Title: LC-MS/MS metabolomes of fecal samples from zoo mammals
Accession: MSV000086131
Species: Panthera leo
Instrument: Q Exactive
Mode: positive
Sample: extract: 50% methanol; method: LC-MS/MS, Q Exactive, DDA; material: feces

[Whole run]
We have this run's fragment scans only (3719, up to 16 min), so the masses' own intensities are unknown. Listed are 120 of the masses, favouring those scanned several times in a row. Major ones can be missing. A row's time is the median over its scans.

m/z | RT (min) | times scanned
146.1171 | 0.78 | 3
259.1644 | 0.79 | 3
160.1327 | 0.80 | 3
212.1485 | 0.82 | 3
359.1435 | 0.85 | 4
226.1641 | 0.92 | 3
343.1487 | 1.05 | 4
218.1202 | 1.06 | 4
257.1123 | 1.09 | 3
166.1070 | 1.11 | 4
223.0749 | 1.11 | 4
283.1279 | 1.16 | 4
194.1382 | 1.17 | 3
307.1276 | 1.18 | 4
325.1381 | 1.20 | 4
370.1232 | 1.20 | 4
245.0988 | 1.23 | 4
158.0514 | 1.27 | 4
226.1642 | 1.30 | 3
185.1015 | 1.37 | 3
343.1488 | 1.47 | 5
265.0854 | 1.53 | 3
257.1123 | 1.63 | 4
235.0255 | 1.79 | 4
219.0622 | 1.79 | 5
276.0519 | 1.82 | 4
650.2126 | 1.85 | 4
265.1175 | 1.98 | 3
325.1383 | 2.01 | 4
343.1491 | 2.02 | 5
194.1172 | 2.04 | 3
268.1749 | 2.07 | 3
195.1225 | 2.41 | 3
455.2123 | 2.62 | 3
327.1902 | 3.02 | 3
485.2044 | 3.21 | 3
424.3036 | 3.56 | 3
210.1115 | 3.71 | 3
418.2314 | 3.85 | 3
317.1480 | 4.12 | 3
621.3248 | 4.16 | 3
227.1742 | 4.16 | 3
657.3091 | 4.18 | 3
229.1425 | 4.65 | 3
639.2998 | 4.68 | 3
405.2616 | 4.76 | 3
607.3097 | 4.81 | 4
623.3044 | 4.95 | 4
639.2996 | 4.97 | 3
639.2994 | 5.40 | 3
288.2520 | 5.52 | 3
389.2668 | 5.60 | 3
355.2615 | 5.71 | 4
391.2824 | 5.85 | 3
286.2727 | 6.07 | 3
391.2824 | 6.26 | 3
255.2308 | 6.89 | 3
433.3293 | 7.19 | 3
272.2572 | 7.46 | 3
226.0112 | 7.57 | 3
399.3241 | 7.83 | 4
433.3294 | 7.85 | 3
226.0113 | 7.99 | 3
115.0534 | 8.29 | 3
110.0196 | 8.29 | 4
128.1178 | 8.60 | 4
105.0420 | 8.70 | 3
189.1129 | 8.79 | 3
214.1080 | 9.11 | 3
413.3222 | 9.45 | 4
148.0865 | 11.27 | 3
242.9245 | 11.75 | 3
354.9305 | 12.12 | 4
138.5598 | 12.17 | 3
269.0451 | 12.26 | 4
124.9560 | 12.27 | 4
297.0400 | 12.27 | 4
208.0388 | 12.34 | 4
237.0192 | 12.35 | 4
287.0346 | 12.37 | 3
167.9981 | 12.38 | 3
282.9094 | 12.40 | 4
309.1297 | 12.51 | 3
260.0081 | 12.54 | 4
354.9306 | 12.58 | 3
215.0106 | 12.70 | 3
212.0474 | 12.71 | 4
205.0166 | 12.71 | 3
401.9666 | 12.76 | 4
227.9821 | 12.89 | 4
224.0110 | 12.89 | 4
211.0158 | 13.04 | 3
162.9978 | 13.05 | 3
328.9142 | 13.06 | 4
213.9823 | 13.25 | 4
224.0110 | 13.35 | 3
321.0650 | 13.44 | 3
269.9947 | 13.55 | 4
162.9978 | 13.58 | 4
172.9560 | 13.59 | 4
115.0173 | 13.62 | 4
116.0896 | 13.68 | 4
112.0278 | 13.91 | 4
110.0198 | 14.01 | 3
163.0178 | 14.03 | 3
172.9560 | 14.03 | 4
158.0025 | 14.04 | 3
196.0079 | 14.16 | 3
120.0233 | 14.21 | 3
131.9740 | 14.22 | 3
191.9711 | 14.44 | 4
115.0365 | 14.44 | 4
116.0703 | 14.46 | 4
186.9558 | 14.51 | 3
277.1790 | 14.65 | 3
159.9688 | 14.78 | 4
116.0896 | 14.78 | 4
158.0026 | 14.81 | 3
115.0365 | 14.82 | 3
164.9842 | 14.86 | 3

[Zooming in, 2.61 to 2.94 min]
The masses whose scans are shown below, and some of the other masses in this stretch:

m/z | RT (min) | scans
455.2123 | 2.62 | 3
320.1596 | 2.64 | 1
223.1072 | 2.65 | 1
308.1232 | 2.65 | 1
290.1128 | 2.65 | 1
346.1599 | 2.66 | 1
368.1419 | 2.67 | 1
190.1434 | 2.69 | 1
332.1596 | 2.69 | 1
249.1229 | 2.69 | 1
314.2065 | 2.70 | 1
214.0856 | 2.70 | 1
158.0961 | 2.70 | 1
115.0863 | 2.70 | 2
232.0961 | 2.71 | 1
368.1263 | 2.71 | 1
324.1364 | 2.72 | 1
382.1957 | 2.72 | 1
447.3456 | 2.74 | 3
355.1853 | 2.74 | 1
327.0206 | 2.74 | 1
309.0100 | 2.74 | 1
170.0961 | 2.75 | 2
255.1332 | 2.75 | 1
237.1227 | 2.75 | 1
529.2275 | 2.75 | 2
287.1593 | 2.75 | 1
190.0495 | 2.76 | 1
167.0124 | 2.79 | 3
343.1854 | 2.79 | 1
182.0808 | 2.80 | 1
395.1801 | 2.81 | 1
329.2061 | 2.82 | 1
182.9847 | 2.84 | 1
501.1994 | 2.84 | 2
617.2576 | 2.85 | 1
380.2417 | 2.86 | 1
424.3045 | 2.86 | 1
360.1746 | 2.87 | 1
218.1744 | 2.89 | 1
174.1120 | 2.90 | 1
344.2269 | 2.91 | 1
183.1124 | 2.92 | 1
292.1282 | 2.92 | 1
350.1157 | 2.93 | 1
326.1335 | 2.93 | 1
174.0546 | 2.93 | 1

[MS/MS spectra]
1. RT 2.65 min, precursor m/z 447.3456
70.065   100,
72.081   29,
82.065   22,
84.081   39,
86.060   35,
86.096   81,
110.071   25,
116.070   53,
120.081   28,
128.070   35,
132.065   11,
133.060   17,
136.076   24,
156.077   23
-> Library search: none. No confident formula. Small ions: 156.077 C6H10N3O2+, 136.076 C8H10NO+, 132.065 C5H10NO3+, 128.070 C6H10NO2+, 120.081 C8H10N+, 116.070 C5H10NO2+, 110.071 C5H8N3+, 86.096 C5H12N+, 86.060 C4H8NO+, 84.081 C5H10N+, 82.065 C5H8N+, 72.081 C4H10N+, 70.065 C4H8N+.

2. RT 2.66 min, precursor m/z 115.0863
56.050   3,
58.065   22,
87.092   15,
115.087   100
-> Tentatively 1,3-Dimethyl-2-imidazolidinone, CN1CCN(C)C1=O (C5H10N2O, [M+H]+).
Structure candidates for C5H10N2O [M+H]+, most likely first:
- 1,3-Dimethyl-2-imidazolidinone, CN1CCN(C)C1=O 68%
- 1-methylpiperazin-2-one, CN1CCNCC1=O 7%
- none of these 25%
Fragment ions:
- 56.050 C3H6N+ loss of C2H5NO
- 58.065 C3H8N+ loss of C2H3NO
- 87.092 C4H11N2+ loss of CO
- 115.087 precursor

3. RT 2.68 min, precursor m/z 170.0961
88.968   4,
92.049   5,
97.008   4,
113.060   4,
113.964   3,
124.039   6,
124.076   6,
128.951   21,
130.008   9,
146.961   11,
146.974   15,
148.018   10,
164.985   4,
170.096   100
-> Ion formula probably C12H12N+.

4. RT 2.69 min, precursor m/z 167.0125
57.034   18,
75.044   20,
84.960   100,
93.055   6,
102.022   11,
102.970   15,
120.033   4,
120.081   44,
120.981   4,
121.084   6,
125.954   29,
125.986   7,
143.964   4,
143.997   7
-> Likely calcium adduct ion: CaC5H7N2O2+. A better scan would help confirm this.

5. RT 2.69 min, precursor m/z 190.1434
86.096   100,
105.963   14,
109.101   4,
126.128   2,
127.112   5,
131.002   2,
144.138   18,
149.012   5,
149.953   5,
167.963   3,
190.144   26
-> Likely formula C9H19NO3 ([M+H]+, ion C9H20NO3+). Class: Carboxylic acids and derivatives.
Structure candidates for C9H19NO3 [M+H]+, most likely first:
- CCC(C)C(NC(C)CO)C(=O)O 15%
- CC(C)CC(NC(C)CO)C(=O)O 9%
- none of these 76%
Fragment ions:
- 86.096 C5H12N+
- 127.112 C8H15O+ loss of CH5NO2
- 144.138 C8H18NO+ loss of CH2O2
- 190.144 precursor

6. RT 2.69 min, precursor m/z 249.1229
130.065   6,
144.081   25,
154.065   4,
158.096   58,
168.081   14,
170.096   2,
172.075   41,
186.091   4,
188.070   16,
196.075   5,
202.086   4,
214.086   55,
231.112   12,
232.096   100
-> Likely formula C13H16N2O3 ([M+H]+, ion C13H17N2O3+).
Structure candidates for C13H16N2O3 [M+H]+, most likely first:
- 2-amino-3-[2-(2-hydroxyethyl)-1H-indol-3-yl]propanoic acid, NC(Cc1c(CCO)[nH]c2ccccc12)C(=O)O 19%
- NC(CC12OCCC1Nc1ccccc12)C(=O)O 3%
- NC(CC12CCOC1Nc1ccccc12)C(=O)O 3%
- none of these 75%
Fragment ions:
- 130.065 C9H8N+
- 144.081 C10H10N+
- 158.096 C11H12N+ loss of C2H5NO3
- 168.081 C12H10N+
- 172.075 C11H10NO+ loss of C2H7NO2
- 186.091 C12H12NO+ loss of CH5NO2
- 188.070 C11H10NO2+ loss of C2H7NO
- 196.075 C13H10NO+ loss of 2 H2O + NH3
- 214.086 C13H12NO2+ loss of H2O + NH3
- 231.112 C13H15N2O2+ loss of H2O
- 232.096 C13H14NO3+ loss of NH3

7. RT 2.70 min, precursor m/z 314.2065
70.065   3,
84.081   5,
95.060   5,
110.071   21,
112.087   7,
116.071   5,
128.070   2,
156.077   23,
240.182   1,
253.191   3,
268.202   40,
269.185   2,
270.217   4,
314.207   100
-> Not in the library, but it fragments like a known compound (CCCCCCCCC(=O)NC(Cc1c[nH]cn1)C(=O)O) offset by +18.0106 = +H2O. That gives C15H28N3O4+. Suggests water added: a hydrated form, or a less dehydrated ion of the same compound. The scaffold is a hypothesis.
Fragment ions:
- 70.065 C4H8N+
- 84.081 C5H10N+
- 95.060 C5H7N2+
- 110.071 C5H8N3+
- 112.087 C5H10N3+
- 116.071 C5H10NO2+
- 156.077 C6H10N3O2+
- 253.191 C14H25N2O2+ loss of CH3NO2
- 268.202 C14H26N3O2+ loss of CH2O2
- 270.217 C14H28N3O2+ loss of CO2
- 314.207 precursor

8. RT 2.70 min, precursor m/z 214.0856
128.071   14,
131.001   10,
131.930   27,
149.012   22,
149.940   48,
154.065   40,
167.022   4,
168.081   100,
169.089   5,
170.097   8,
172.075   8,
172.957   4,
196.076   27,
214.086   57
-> Composition C13H12NO2+; not identified further. A better scan would help confirm this.
Fragment ions:
- 154.065 C11H8N+ loss of C2H4O2
- 168.081 C12H10N+ loss of CH2O2
- 170.097 C12H12N+ loss of CO2
- 172.075 C11H10NO+ loss of C2H2O
- 196.076 C13H10NO+ loss of H2O
- 214.086 precursor

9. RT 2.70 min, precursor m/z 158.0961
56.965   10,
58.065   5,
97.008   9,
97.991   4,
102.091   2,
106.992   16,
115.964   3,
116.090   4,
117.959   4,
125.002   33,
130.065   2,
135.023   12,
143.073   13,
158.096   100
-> Ion formula probably C11H12N+. The call may need more than this one scan.

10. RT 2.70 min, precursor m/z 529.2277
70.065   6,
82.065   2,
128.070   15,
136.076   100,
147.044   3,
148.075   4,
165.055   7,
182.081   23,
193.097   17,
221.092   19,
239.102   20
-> Ion formula probably C26H33N4O8+.
Fragment ions:
- 70.065 C4H8N+
- 128.070 C6H10NO2+
- 136.076 C8H10NO+
- 148.075 C9H10NO+
- 165.055 C9H9O3+
- 182.081 C9H12NO3+
- 193.097 C10H13N2O2+
- 221.092 C11H13N2O3+
- 239.102 C11H15N2O4+

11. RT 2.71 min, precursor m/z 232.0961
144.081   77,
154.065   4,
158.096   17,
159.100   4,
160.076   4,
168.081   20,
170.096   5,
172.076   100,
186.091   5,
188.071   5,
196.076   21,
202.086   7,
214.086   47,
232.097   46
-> Comes out with scan 6, and together they fit one molecule, C13H16N2O3, as [M+H]+ there and [M+H-NH3]+ here. The ion is then C13H14NO3+.
Fragment ions:
- 144.081 C10H10N+ loss of C3H4O3
- 154.065 C11H8N+ loss of C2H6O3
- 158.096 C11H12N+ loss of C2H2O3
- 168.081 C12H10N+ loss of CH2O2 + H2O
- 170.096 C12H12N+ loss of CH2O3
- 172.076 C11H10NO+ loss of C2H4O2
- 186.091 C12H12NO+ loss of CH2O2
- 188.071 C11H10NO2+ loss of C2H4O
- 196.076 C13H10NO+ loss of 2 H2O
- 202.086 C12H12NO2+ loss of CH2O
- 214.086 C13H12NO2+ loss of H2O
- 232.097 precursor

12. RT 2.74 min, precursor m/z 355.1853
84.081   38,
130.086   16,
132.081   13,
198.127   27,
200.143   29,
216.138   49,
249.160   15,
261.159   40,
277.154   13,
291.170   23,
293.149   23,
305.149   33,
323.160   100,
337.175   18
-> Likely formula C17H26N2O6 ([M+H]+, ion C17H27N2O6+).
Fragment ions:
- 84.081 C5H10N+
- 130.086 C6H12NO2+
- 132.081 C9H10N+
- 198.127 C14H16N+
- 200.143 C14H18N+
- 216.138 C14H18NO+
- 249.160 C14H21N2O2+
- 261.159 C15H21N2O2+ loss of C2H6O4
- 277.154 C15H21N2O3+ loss of C2H6O3
- 291.170 C16H23N2O3+ loss of CH2O2 + H2O
- 293.149 C15H21N2O4+ loss of C2H6O2
- 305.149 C16H21N2O4+
- 323.160 C16H23N2O5+ loss of CH4O
- 337.175 C17H25N2O5+ loss of H2O

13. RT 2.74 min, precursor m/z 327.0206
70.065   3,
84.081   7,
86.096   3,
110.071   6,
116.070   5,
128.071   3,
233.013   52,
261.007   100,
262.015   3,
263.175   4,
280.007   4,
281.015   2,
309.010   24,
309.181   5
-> Tentatively Hirudonucleodisulfide b, CSc1c(C(O)CO)sc2nc3[nH]c(=O)[nH]c(=O)c3nc12 (C11H10N4O4S2, [M+H]+). Class: Pteridines and derivatives.
Structure candidates for C11H10N4O4S2 [M+H]+, most likely first:
- Hirudonucleodisulfide b, CSc1c(C(O)CO)sc2nc3[nH]c(=O)[nH]c(=O)c3nc12 67%
- none of these 33%
Fragment ions:
- 110.071 C5H8N3+
- 233.013 C9H5N4O2S+ loss of C2H6O2S
- 309.010 C11H9N4O3S2+ loss of H2O

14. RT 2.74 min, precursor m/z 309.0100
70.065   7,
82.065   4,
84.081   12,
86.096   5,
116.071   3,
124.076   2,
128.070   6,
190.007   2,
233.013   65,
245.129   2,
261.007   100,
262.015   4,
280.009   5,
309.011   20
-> Appears at about the same time as scan 13, and the two masses fit one molecule, C11H10N4O4S2, as [M+H]+ there and [M+H-H2O]+ here. That would make the ion C11H9N4O3S2+.
Fragment ions:
- 233.013 C9H5N4O2S+ loss of C2H4OS
- 309.011 precursor

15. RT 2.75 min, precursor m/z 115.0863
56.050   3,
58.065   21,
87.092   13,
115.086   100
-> Tentatively 1,3-Dimethyl-2-imidazolidinone, CN1CCN(C)C1=O (C5H10N2O, [M+H]+).
Structure candidates for C5H10N2O [M+H]+, most likely first:
- 1,3-Dimethyl-2-imidazolidinone, CN1CCN(C)C1=O 68%
- 1-methylpiperazin-2-one, CN1CCNCC1=O 7%
- none of these 25%
Fragment ions:
- 56.050 C3H6N+ loss of C2H5NO
- 58.065 C3H8N+ loss of C2H3NO
- 87.092 C4H11N2+ loss of CO
- 115.086 precursor

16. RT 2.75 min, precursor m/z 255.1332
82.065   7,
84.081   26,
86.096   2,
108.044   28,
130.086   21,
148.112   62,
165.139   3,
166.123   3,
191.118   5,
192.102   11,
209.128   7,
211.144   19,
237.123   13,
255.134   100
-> Likely formula C12H18N2O4 ([M+H]+, ion C12H19N2O4+). Class: Carboxylic acids and derivatives.
Structure candidates for C12H18N2O4 [M+H]+, most likely first:
- CCCCC(N)(C(=O)O)n1c(C=O)ccc1CO 5%
- Pyridosine, Cc1cc(=O)c(O)cn1CCCCC(N)C(=O)O 3%
- pyrraline, NC(CCCCn1c(C=O)ccc1CO)C(=O)O 3%
- none of these 89%
Fragment ions:
- 82.065 C5H8N+
- 84.081 C5H10N+
- 108.044 C6H6NO+
- 130.086 C6H12NO2+
- 148.112 C10H14N+
- 165.139 C10H17N2+ loss of C2H2O4
- 166.123 C10H16NO+ loss of C2H3NO3
- 191.118 C11H15N2O+ loss of CH2O2 + H2O
- 192.102 C11H14NO2+ loss of CH5NO2
- 209.128 C11H17N2O2+ loss of CH2O2
- 211.144 C11H19N2O2+ loss of CO2
- 237.123 C12H17N2O3+ loss of H2O
- 255.134 precursor

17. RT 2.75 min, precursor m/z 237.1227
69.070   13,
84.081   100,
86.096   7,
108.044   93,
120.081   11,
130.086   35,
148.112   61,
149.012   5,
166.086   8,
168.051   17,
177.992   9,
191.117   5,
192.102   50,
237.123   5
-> Appears at about the same time as scan 16, and the two masses fit one molecule, C12H18N2O4, as [M+H]+ there and [M+H-H2O]+ here. So this ion is probably C12H17N2O3+.
Fragment ions:
- 69.070 C5H9+
- 84.081 C5H10N+
- 86.096 C5H12N+
- 108.044 C6H6NO+
- 120.081 C8H10N+
- 130.086 C6H12NO2+
- 148.112 C10H14N+ loss of C2H3NO3
- 166.086 C9H12NO2+ loss of C3H5NO
- 191.117 C11H15N2O+ loss of CH2O2
- 192.102 C11H14NO2+ loss of CH3NO
- 237.123 precursor

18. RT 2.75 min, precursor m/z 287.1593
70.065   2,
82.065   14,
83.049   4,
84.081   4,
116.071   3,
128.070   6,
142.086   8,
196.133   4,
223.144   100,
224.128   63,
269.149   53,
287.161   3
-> Likely formula C13H22N2O5 ([M+H]+, ion C13H23N2O5+). Class: Carboxylic acids and derivatives.
Fragment ions:
- 82.065 C5H8N+
- 83.049 C5H7O+
- 128.070 C6H10NO2+
- 142.086 C7H12NO2+
- 223.144 C12H19N2O2+ loss of CH2O2 + H2O
- 224.128 C12H18NO3+ loss of CH5NO2
- 269.149 C13H21N2O4+ loss of H2O
- 287.161 precursor

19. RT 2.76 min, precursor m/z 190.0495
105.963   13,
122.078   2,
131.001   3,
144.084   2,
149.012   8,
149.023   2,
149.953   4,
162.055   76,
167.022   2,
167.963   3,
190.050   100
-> Likely formula C10H7NO3 ([M+H]+, ion C10H8NO3+).
Fragment ions:
- 162.055 C9H8NO2+ loss of CO
- 190.050 precursor

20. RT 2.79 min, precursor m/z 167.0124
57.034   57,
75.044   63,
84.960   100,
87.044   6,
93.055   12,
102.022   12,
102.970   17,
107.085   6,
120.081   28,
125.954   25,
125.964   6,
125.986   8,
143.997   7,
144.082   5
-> Likely calcium adduct ion: CaC5H7N2O2+. A better scan would help confirm this.

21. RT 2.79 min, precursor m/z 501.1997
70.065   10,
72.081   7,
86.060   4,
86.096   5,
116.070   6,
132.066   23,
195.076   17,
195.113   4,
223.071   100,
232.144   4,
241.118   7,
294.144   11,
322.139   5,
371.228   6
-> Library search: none. Ranked ion formulas (unconfirmed): C21H33N4O8S+ 0.16. Small ions: 132.066 C5H10NO3+, 116.070 C5H10NO2+, 72.081 C4H10N+, 70.065 C4H8N+.

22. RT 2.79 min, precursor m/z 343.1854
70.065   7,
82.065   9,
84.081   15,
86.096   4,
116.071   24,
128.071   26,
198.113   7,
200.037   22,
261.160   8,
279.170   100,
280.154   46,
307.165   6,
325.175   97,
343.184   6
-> Likely formula C16H26N2O6 ([M+H]+, ion C16H27N2O6+).
Fragment ions:
- 70.065 C4H8N+
- 82.065 C5H8N+
- 84.081 C5H10N+
- 86.096 C5H12N+
- 116.071 C5H10NO2+
- 128.071 C6H10NO2+
- 198.113 C10H16NO3+
- 261.160 C15H21N2O2+
- 279.170 C15H23N2O3+ loss of CH2O2 + H2O
- 280.154 C15H22NO4+ loss of CH5NO2
- 307.165 C16H23N2O4+ loss of 2 H2O
- 325.175 C16H25N2O5+ loss of H2O
- 343.184 precursor

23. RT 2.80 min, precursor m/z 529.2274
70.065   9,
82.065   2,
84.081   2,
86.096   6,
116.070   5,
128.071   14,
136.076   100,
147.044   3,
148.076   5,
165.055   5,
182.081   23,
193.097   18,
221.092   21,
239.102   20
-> Ion formula probably C26H33N4O8+.
Fragment ions:
- 70.065 C4H8N+
- 86.096 C5H12N+
- 116.070 C5H10NO2+
- 128.071 C6H10NO2+
- 136.076 C8H10NO+
- 148.076 C9H10NO+
- 165.055 C9H9O3+
- 182.081 C9H12NO3+
- 193.097 C10H13N2O2+
- 221.092 C11H13N2O3+
- 239.102 C11H15N2O4+

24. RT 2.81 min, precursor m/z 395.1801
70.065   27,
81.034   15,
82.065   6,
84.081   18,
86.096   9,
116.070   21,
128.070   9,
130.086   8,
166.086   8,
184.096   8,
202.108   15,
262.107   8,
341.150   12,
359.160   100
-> Ion formula probably C19H27N2O7+. This ion alone may not settle the call.
Fragment ions:
- 70.065 C4H8N+
- 81.034 C5H5O+
- 82.065 C5H8N+
- 84.081 C5H10N+
- 86.096 C5H12N+
- 116.070 C5H10NO2+
- 128.070 C6H10NO2+
- 130.086 C6H12NO2+
- 166.086 C9H12NO2+
- 184.096 C9H14NO3+
- 202.108 C9H16NO4+
- 262.107 C14H16NO4+
- 341.150 C19H21N2O4+ loss of 3 H2O
- 359.160 C19H23N2O5+ loss of 2 H2O

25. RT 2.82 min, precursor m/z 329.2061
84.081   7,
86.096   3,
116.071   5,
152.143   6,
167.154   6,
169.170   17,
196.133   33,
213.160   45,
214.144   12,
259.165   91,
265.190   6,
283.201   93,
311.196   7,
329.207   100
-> Likely formula C16H28N2O5 ([M+H]+, ion C16H29N2O5+). Class: Carboxylic acids and derivatives.
Structure candidates for C16H28N2O5 [M+H]+, most likely first:
- CCCC(=O)NC(CCCCCN1CCCC1C(=O)O)C(=O)O (in silico) 14%
- none of these 86%
Fragment ions:
- 84.081 C5H10N+
- 116.071 C5H10NO2+
- 152.143 C10H18N+
- 167.154 C10H19N2+
- 169.170 C10H21N2+
- 196.133 C11H18NO2+
- 213.160 C11H21N2O2+
- 214.144 C11H20NO3+
- 259.165 C12H23N2O4+ loss of C4H6O
- 265.190 C15H25N2O2+ loss of CH2O2 + H2O
- 283.201 C15H27N2O3+ loss of CH2O2
- 311.196 C16H27N2O4+ loss of H2O
- 329.207 precursor

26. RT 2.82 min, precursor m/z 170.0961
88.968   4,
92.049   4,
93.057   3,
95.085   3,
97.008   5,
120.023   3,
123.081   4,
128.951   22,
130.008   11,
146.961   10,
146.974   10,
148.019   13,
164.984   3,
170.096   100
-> Ion formula probably C12H12N+.

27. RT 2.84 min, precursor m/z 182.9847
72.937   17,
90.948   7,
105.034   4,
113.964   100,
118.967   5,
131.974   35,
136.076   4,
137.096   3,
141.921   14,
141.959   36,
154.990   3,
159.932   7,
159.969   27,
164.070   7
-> Reads as inorganic or metal-containing ion.

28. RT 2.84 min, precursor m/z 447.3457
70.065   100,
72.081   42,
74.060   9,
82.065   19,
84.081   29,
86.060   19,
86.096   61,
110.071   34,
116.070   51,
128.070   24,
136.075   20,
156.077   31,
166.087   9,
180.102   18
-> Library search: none. No confident formula. Small ions: 166.087 C9H12NO2+, 156.077 C6H10N3O2+, 136.075 C8H10NO+, 128.070 C6H10NO2+, 116.070 C5H10NO2+, 110.071 C5H8N3+, 86.096 C5H12N+, 86.060 C4H8NO+, 84.081 C5H10N+, 82.065 C5H8N+, 74.060 C3H8NO+, 72.081 C4H10N+, 70.065 C4H8N+.

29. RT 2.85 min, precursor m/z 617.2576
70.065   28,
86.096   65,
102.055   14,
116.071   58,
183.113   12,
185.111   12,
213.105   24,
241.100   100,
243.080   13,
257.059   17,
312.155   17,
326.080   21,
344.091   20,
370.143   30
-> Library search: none. No confident formula. Small ions: 116.071 C5H10NO2+, 102.055 C4H8NO2+, 86.096 C5H12N+, 70.065 C4H8N+.

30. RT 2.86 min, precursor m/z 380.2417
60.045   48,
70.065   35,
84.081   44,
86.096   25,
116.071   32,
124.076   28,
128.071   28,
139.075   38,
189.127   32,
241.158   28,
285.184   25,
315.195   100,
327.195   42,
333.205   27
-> Composition C21H34NO5+; not identified further.
Fragment ions:
- 60.045 C2H6NO+
- 70.065 C4H8N+
- 84.081 C5H10N+
- 86.096 C5H12N+
- 116.071 C5H10NO2+
- 124.076 C7H10NO+
- 128.071 C6H10NO2+
- 139.075 C8H11O2+
- 189.127 C13H17O+
- 285.184 C19H25O2+
- 315.195 C20H27O3+
- 327.195 C21H27O3+ loss of 2 H2O + NH3
- 333.205 C20H29O4+ loss of CH5NO

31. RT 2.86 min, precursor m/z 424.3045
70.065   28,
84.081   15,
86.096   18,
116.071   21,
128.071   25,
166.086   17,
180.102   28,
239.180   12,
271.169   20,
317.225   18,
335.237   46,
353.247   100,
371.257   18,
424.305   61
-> Ion formula probably C24H42NO5+. Class: Steroids and steroid derivatives.
Fragment ions:
- 70.065 C4H8N+
- 84.081 C5H10N+
- 86.096 C5H12N+
- 116.071 C5H10NO2+
- 128.071 C6H10NO2+
- 166.086 C9H12NO2+
- 180.102 C10H14NO2+
- 335.237 C24H31O+
- 353.247 C24H33O2+
- 371.257 C24H35O3+ loss of 2 H2O + NH3
- 424.305 precursor

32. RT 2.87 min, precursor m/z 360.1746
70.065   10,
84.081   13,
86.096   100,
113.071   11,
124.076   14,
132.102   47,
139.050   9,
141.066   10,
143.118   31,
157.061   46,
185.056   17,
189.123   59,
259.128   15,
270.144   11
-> Likely formula C15H25N3O7 ([M+H]+, ion C15H26N3O7+).
Fragment ions:
- 70.065 C4H8N+
- 84.081 C5H10N+
- 86.096 C5H12N+
- 113.071 C5H9N2O+
- 124.076 C7H10NO+
- 132.102 C6H14NO2+
- 139.050 C6H7N2O2+
- 141.066 C6H9N2O2+
- 143.118 C7H15N2O+
- 157.061 C6H9N2O3+
- 185.056 C7H9N2O4+
- 189.123 C8H17N2O3+
- 259.128 C11H19N2O5+
- 270.144 C12H20N3O4+ loss of C3H6O3

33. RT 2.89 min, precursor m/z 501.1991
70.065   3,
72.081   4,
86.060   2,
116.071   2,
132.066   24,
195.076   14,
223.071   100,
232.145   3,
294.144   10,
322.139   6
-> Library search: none. Ranked ion formulas (unconfirmed): C21H33N4O8S+ 0.37. Small ions: 132.066 C5H10NO3+.

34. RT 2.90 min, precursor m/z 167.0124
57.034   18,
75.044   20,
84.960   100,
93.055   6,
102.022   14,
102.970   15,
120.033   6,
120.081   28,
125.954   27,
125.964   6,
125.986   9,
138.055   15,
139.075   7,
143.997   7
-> Reads as inorganic or metal-containing ion. A better scan would help confirm this.

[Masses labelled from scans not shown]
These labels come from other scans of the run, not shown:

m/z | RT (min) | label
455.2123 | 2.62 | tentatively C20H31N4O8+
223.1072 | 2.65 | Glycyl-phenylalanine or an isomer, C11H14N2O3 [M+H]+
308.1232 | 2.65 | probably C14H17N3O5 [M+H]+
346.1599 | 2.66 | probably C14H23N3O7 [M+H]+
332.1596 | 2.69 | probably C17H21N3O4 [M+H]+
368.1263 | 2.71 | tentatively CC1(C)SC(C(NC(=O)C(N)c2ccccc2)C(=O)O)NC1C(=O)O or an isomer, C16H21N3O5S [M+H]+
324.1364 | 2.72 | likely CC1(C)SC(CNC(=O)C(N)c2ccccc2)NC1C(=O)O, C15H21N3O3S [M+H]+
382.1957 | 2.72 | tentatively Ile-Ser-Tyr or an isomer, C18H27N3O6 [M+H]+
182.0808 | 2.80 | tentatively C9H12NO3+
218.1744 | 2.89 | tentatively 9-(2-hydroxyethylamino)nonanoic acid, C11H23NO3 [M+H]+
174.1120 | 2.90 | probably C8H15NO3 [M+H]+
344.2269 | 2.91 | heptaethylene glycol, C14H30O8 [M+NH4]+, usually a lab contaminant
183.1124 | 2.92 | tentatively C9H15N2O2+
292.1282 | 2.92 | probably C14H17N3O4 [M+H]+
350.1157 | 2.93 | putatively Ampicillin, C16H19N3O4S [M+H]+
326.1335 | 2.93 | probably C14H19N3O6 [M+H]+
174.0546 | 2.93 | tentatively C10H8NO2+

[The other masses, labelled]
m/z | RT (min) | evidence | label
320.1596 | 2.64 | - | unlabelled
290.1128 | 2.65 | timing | probably [M+H-H2O]+ of the molecule that gives 308.1232 (C14H17N3O5)
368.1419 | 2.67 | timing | probably [M+Na]+ of the molecule that gives 346.1599 (C14H23N3O7)
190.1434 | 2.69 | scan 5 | probably C9H19NO3 [M+H]+
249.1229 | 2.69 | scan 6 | probably C13H16N2O3 [M+H]+
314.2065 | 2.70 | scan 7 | C15H28N3O4+
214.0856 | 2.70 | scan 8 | probably C13H12NO2+
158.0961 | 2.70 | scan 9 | tentatively C11H12N+
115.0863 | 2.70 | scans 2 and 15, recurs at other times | tentatively 1,3-Dimethyl-2-imidazolidinone, C5H10N2O [M+H]+ (perhaps background, or a peak's tail)
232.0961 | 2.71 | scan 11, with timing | probably [M+H-NH3]+ of the molecule that gives 249.1229 (C13H16N2O3)
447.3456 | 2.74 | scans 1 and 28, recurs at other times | unlabelled (perhaps background, or a peak's tail)
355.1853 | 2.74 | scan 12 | probably C17H26N2O6 [M+H]+
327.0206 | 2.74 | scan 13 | tentatively Hirudonucleodisulfide b, C11H10N4O4S2 [M+H]+
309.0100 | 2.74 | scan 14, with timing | probably [M+H-H2O]+ of the molecule that gives 327.0206 (tentatively Hirudonucleodisulfide b)
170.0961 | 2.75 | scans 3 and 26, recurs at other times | tentatively C12H12N+ (perhaps background, or a peak's tail)
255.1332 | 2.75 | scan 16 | probably C12H18N2O4 [M+H]+
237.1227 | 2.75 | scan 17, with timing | probably [M+H-H2O]+ of the molecule that gives 255.1332 (C12H18N2O4)
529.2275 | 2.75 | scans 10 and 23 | tentatively C26H33N4O8+
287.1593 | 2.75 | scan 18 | probably C13H22N2O5 [M+H]+
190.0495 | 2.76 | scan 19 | probably C10H7NO3 [M+H]+
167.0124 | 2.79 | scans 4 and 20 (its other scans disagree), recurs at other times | probably a calcium adduct ion (perhaps background, or a peak's tail)
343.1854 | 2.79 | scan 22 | probably C16H26N2O6 [M+H]+
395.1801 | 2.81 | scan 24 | tentatively C19H27N2O7+
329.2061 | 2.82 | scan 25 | probably C16H28N2O5 [M+H]+
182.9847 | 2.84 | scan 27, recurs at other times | probably an inorganic or metal-containing ion (perhaps background, or a peak's tail)
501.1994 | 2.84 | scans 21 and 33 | unlabelled
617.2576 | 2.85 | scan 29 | unlabelled
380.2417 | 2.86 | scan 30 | C21H34NO5+
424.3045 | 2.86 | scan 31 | tentatively C24H42NO5+
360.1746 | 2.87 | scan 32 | probably C15H25N3O7 [M+H]+

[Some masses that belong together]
- At 2.65 min, 2 masses probably come from one molecule, C14H17N3O5: 308.1232 [M+H]+ and 290.1128 [M+H-H2O]+.
- At 2.66 min, 2 masses probably come from one molecule, C14H23N3O7: 346.1599 [M+H]+ and 368.1419 [M+Na]+.
- At 2.69 min, 2 masses probably come from one molecule, C13H16N2O3: 249.1229 [M+H]+ and 232.0961 [M+H-NH3]+.
- At 2.74 min, 2 masses probably come from one molecule, tentatively Hirudonucleodisulfide b (C11H10N4O4S2): 327.0206 [M+H]+ and 309.0100 [M+H-H2O]+.
- At 2.75 min, 2 masses probably come from one molecule, C12H18N2O4: 255.1332 [M+H]+ and 237.1227 [M+H-H2O]+.